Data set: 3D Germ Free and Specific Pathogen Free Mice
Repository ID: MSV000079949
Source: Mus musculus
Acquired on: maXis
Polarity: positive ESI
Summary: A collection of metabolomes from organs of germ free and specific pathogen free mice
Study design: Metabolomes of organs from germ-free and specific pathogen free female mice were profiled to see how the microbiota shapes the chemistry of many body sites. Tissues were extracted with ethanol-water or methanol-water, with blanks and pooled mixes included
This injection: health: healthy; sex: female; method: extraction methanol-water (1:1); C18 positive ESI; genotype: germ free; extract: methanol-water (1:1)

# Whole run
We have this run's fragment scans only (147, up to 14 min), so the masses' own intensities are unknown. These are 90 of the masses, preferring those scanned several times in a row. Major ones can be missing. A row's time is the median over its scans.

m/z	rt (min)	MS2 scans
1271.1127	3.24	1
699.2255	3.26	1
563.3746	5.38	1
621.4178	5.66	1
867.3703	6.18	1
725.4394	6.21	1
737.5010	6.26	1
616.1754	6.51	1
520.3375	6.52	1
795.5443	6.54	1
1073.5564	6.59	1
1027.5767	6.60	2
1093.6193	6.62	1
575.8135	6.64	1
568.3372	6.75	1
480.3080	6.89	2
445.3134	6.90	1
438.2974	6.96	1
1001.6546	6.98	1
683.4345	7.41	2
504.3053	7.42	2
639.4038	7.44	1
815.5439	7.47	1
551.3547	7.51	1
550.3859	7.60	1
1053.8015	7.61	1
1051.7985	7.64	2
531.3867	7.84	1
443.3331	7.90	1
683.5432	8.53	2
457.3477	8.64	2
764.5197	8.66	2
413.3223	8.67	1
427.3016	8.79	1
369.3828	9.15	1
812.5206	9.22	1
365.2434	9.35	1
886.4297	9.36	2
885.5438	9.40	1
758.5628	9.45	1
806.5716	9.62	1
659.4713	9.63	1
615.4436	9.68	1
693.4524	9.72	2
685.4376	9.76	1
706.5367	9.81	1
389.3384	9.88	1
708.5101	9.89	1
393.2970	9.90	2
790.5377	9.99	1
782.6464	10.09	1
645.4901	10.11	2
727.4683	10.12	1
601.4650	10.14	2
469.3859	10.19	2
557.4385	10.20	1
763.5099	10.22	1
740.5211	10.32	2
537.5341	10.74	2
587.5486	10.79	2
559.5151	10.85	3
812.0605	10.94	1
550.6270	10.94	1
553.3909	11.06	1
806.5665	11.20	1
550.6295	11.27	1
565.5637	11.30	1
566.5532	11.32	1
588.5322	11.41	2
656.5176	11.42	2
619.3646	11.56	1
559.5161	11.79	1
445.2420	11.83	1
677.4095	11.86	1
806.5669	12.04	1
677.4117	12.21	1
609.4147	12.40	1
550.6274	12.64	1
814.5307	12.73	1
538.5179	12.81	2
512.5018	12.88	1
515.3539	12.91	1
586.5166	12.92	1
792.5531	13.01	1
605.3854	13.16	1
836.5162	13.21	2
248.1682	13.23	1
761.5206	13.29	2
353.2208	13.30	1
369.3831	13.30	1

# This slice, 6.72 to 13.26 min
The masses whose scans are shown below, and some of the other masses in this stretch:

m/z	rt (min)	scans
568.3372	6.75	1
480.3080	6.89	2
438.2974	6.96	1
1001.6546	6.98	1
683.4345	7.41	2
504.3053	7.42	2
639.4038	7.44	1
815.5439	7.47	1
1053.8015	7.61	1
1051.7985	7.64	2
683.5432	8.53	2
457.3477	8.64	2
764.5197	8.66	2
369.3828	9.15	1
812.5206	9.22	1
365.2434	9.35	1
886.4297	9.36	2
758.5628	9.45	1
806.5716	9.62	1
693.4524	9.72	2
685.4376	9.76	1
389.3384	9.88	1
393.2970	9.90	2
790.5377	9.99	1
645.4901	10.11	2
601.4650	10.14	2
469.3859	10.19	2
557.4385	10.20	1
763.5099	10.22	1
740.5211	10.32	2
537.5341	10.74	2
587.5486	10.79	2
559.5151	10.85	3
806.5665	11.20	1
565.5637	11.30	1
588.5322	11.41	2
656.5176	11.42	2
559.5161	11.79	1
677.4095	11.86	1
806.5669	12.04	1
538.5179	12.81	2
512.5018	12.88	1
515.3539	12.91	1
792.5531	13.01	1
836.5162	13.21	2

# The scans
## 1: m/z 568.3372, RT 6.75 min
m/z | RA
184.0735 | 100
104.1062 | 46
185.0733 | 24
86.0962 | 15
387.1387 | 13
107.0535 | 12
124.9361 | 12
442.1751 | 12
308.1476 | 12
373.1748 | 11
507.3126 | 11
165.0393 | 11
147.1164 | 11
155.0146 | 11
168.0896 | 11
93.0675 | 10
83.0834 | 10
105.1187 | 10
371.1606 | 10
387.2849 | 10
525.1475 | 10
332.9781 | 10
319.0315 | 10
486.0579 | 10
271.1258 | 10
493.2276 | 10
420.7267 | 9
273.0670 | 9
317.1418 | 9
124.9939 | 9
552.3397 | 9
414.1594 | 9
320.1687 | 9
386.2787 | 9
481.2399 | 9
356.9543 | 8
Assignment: [M+H]+ of LPC 22:6, C30H50NO7P (rule-based lipid annotation). The chain is known only by its carbons and double bonds.
Assigned peaks: 507.3126 C28H46NO5P+• | 371.1606 C18H28O6P+ (loss of C12H23NO) | 273.0670 C15H14O3P+ | 184.0735 C5H15NO4P+ | 147.1164 C11H15+ | 104.1062 C5H14NO+ | 86.0962 C5H12N+

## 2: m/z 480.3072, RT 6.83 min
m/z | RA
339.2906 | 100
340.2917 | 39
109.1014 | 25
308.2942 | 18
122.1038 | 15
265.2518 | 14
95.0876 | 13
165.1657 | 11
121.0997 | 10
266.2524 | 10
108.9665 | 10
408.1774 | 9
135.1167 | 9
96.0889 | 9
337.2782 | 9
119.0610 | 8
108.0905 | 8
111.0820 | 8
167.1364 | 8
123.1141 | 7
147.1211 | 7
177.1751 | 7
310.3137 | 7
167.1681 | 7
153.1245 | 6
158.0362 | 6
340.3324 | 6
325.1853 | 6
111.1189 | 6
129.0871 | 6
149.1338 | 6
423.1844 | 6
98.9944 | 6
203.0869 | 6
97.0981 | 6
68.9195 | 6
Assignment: Lipid: LPE 18:1 (C23H46NO7P, [M+H]+).
Assigned peaks: 339.2906 C21H39O3+ (loss of C2H8NO4P) | 308.2942 C20H38NO+ (loss of C3H9O6P) | 265.2518 C18H33O+ | 135.1167 C10H15+ | 109.1014 C8H13+

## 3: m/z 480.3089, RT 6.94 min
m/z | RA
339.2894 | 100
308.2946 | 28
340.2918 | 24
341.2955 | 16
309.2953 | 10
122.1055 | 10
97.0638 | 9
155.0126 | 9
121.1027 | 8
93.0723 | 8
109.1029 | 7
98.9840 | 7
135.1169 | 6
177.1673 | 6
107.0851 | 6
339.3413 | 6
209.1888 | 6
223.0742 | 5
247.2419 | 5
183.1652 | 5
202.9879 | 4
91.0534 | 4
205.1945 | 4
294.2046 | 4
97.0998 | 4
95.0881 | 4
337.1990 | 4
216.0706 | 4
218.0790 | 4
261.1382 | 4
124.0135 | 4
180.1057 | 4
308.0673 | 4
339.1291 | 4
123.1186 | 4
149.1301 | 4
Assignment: LPE 18:1, C23H46NO7P, [M+H]+; lysophosphatidylethanolamine by its class-specific fragments.
Assigned peaks: 339.2894 C21H39O3+ (loss of C2H8NO4P) | 308.2946 C20H38NO+ (loss of C3H9O6P) | 247.2419 C18H31+ | 209.1888 C14H25O+ | 205.1945 C15H25+ | 135.1169 C10H15+ | 107.0851 C8H11+ | 98.9840 H4O4P+ | 91.0534 C7H7+

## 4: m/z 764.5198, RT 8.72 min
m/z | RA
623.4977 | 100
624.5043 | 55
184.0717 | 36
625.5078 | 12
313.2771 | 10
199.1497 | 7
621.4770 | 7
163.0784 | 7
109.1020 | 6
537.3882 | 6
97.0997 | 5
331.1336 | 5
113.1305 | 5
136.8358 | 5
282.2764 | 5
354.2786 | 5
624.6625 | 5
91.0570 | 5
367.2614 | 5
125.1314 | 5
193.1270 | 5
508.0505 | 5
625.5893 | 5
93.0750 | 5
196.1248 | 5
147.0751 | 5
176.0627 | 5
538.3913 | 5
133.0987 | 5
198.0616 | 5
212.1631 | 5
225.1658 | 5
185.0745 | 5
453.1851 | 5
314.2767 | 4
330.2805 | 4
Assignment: The ion is C43H75NO8P+. (p = 0.97). Class: Glycerophospholipids.
Assigned peaks: 538.3913 C34H52NO4+ | 537.3882 C28H58O7P+ | 331.1336 C22H19O3+ | 330.2805 C22H36NO+ | 313.2771 C22H35N+• | 109.1020 C8H13+

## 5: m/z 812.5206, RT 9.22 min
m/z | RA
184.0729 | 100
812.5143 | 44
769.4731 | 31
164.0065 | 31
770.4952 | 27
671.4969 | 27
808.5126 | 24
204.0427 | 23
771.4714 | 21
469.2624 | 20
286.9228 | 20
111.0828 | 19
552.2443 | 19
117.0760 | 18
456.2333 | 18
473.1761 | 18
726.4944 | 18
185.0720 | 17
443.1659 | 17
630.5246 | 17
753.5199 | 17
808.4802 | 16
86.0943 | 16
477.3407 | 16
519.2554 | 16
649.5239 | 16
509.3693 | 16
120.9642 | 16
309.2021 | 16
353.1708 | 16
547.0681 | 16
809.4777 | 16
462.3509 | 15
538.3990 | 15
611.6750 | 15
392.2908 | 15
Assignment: Tentative composition C47H75NO8P+.

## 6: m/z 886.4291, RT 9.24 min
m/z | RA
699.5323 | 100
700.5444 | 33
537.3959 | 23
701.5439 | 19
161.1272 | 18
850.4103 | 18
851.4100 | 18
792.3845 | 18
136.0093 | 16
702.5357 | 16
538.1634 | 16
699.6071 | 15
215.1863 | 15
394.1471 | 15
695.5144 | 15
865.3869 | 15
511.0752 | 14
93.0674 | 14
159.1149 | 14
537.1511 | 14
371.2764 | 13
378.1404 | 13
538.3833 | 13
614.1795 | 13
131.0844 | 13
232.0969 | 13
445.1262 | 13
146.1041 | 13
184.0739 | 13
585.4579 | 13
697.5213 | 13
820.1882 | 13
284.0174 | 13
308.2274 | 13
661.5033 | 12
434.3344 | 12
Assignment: Precursor loses 2 H2O to 850.4103.

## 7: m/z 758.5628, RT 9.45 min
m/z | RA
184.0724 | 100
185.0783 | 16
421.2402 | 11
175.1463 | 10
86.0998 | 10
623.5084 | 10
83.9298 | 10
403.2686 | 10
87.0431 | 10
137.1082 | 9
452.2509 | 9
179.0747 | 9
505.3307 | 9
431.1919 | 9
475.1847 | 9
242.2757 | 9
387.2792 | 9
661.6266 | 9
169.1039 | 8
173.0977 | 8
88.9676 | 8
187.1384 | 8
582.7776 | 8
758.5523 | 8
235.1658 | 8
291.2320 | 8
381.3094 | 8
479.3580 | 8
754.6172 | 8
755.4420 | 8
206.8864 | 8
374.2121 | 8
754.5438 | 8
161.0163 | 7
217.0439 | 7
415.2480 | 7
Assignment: Small ions: 137.1082 C8H13N2+, 87.0431 C4H7O2+.

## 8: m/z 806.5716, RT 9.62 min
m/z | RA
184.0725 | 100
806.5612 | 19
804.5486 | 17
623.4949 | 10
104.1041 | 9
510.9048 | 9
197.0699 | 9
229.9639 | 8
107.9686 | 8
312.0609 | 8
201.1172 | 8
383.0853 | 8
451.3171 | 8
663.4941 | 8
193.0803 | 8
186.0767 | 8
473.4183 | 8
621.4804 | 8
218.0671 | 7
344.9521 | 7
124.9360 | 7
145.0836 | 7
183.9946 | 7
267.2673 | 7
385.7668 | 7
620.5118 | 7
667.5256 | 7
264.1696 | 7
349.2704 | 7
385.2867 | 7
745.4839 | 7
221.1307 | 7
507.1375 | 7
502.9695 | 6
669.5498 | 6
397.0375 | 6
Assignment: [M+H]+ of PC 38:6, C46H80NO8P (rule-based lipid annotation). Only the total of carbons and double bonds is known.
Assigned peaks: 806.5612 precursor | 473.4183 C28H57O5+ | 451.3171 C23H48O6P+ | 267.2673 C18H35O+ | 221.1307 C10H22O3P+ | 184.0725 C5H15NO4P+

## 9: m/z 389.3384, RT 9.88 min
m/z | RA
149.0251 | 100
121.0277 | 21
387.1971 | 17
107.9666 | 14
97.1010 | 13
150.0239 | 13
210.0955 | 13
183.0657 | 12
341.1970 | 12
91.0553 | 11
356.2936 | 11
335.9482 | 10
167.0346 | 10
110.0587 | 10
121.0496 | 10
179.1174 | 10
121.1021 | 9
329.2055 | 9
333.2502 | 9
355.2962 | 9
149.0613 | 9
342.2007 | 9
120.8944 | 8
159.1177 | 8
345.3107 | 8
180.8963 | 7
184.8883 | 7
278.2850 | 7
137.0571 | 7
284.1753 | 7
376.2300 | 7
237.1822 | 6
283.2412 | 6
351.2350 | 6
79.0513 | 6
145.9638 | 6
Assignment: Small ions: 159.1177 C12H15+, 121.1021 C9H13+, 97.1010 C7H13+.

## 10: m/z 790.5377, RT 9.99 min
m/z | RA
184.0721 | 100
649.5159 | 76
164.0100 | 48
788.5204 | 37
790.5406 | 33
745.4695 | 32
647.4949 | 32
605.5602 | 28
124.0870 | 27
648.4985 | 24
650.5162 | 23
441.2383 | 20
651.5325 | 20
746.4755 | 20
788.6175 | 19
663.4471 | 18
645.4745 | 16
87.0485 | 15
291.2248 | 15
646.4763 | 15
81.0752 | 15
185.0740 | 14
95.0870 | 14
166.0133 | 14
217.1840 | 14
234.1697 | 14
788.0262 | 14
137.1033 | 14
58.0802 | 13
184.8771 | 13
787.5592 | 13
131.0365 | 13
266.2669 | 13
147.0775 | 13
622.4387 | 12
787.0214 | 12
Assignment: Tentative composition C45H77NO8P+.

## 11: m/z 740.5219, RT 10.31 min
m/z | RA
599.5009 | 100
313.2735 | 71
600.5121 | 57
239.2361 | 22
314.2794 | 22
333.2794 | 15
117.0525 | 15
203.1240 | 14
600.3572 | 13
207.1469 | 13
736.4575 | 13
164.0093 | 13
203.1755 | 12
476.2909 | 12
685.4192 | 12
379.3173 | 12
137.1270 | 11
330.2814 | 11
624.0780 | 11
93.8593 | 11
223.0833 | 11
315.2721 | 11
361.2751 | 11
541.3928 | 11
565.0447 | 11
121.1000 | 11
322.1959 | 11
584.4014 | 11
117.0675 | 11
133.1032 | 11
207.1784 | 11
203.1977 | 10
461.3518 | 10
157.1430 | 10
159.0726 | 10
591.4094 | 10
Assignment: [M+H]+ of PE 36:4, C41H74NO8P (rule-based lipid annotation).
Assigned peaks: 600.5121 C35H71NO4P+ (loss of C6H4O4) | 599.5009 C39H67O4+ (loss of C2H8NO4P) | 361.2751 C23H37O3+ | 333.2794 C22H37O2+ | 313.2735 C19H37O3+ | 239.2361 C16H31O+ | 223.0833 C11H13NO4+•

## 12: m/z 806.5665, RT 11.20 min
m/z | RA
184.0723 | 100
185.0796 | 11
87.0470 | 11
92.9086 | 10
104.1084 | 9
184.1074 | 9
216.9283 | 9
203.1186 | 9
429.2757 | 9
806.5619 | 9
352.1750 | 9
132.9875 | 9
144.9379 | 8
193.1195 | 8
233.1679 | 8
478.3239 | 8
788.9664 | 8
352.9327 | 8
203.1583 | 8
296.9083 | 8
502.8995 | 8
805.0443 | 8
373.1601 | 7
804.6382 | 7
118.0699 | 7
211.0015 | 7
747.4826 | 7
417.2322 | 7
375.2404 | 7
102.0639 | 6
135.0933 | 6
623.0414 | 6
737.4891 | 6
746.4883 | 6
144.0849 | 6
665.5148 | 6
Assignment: Lipid: PC 38:6 (C46H80NO8P, [M+H]+).
Assigned peaks: 806.5619 precursor | 429.2757 C23H42O5P+ | 184.0723 C5H15NO4P+

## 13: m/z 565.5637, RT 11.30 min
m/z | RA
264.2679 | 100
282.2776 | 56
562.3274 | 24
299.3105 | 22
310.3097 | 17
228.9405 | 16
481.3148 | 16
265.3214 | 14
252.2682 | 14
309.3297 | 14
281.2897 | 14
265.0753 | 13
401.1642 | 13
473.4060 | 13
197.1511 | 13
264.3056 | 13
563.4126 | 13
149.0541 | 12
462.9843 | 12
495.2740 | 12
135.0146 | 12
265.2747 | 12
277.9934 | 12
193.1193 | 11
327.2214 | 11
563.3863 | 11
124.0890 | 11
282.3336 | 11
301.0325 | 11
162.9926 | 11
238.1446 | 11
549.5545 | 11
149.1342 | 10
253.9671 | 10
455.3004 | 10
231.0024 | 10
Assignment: Tentative composition C36H73N2O2+. This scan alone may not settle the call. Some main peaks are unassigned, so the spectrum may be mixed.

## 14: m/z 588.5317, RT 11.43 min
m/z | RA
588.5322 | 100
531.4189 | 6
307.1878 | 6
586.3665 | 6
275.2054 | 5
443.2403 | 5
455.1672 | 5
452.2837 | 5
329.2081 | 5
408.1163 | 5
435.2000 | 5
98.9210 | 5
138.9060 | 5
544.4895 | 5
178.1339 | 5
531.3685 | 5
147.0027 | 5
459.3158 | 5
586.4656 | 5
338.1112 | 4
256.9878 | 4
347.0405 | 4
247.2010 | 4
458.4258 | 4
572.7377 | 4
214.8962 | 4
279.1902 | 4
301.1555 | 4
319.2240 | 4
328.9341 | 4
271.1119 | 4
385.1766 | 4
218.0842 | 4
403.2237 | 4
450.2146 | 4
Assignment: The ion is C36H71NNaO3+. This ion alone may not settle the call.

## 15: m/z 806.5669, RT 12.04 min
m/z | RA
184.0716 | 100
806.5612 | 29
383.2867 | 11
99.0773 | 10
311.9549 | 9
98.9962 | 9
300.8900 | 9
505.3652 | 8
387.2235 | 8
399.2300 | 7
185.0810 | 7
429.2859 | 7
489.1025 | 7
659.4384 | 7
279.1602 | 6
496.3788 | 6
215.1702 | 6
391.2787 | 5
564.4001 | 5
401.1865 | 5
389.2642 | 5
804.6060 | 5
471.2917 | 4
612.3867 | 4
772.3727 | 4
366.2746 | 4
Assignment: [M+H]+ of PC 38:6, C46H80NO8P (rule-based lipid annotation). Sum composition; the individual chains are not resolved.
Assigned peaks: 806.5612 precursor | 564.4001 C29H59NO7P+ | 505.3652 C27H54O6P+ | 401.1865 C23H30O4P+ | 366.2746 C18H41NO4P+ | 279.1602 C16H23O4+ | 185.0810 C9H13O4+

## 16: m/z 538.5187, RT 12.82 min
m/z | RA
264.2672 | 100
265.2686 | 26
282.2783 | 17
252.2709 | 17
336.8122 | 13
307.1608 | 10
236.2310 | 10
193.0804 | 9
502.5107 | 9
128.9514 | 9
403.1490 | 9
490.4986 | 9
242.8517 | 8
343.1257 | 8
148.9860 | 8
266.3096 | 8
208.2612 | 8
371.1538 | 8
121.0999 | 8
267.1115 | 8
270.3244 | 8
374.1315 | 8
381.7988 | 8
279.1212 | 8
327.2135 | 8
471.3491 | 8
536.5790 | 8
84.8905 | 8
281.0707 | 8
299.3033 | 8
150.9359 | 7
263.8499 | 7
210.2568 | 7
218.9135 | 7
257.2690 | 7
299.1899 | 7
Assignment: ceramide; Cer 18:1;O2/16:0; C34H67NO3; [M+H]+.
Assigned peaks: 490.4986 C33H64NO+ (loss of CH4O2) | 282.2783 C18H36NO+ | 264.2672 C18H34N+

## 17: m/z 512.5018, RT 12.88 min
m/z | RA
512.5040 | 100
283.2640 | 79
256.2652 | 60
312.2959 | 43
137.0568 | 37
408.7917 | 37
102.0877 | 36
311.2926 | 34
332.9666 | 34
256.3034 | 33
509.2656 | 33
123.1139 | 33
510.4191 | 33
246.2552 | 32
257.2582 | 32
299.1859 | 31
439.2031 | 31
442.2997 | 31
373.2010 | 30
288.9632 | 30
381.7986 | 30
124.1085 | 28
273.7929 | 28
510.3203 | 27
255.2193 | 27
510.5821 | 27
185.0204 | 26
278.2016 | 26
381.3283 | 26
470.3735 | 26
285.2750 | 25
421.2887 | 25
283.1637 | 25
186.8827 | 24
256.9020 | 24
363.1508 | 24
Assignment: Tentative composition C32H66NO3+. This scan alone may not settle the call. Some main peaks are unassigned, so the spectrum may be mixed.

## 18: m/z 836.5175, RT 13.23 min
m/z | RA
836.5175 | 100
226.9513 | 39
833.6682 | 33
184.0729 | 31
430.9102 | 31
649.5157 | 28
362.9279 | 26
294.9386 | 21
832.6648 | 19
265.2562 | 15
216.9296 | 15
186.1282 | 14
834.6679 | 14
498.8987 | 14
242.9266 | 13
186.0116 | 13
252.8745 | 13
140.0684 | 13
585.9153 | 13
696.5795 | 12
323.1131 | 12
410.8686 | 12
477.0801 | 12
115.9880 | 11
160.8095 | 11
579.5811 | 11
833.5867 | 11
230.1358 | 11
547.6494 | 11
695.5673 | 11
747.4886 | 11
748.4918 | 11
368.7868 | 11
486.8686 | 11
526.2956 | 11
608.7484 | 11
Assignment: The ion is best explained as C49H75NO8P+.
Assigned peaks: 836.5175 precursor | 747.4886 C49H65NO5+• | 695.5673 C48H73NO2+• | 649.5157 C43H69O4+ (loss of C6H6NO4P) | 186.1282 C13H16N+ | 184.0729 C5H15NO4P+

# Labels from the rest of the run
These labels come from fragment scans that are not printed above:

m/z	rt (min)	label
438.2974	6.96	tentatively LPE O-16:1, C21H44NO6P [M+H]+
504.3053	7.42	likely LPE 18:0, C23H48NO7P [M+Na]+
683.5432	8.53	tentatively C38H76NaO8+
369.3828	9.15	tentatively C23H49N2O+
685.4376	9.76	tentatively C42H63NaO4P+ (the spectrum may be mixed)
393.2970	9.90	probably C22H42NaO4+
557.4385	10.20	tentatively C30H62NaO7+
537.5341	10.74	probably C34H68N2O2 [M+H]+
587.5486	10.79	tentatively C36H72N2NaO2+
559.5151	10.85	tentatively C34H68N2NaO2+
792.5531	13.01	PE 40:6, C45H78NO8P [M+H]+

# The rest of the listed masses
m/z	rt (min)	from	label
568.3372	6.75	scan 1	LPC 22:6, C30H50NO7P [M+H]+
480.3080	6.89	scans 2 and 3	LPE 18:1, C23H46NO7P [M+H]+
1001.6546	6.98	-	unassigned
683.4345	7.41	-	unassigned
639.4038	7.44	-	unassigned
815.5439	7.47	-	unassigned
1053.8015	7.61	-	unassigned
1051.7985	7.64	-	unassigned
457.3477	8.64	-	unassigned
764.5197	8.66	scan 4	C43H75NO8P+
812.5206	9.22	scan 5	tentatively C47H75NO8P+
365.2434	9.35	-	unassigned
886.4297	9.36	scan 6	unassigned
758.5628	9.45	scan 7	unassigned
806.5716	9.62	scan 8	PC 38:6, C46H80NO8P [M+H]+
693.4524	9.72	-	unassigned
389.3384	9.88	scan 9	unassigned
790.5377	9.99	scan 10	tentatively C45H77NO8P+
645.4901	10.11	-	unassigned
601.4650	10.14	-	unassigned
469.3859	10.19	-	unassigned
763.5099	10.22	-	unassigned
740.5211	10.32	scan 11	PE 36:4, C41H74NO8P [M+H]+
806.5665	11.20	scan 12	PC 38:6, C46H80NO8P [M+H]+
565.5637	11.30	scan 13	tentatively C36H73N2O2+ (the spectrum may be mixed)
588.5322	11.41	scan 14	probably C36H71NNaO3+
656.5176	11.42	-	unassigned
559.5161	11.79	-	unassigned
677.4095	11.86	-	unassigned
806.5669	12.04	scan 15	PC 38:6, C46H80NO8P [M+H]+
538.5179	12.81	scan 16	Cer 18:1;O2/16:0, C34H67NO3 [M+H]+
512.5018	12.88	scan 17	tentatively C32H66NO3+ (the spectrum may be mixed)
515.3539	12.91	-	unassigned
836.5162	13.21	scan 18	C49H75NO8P+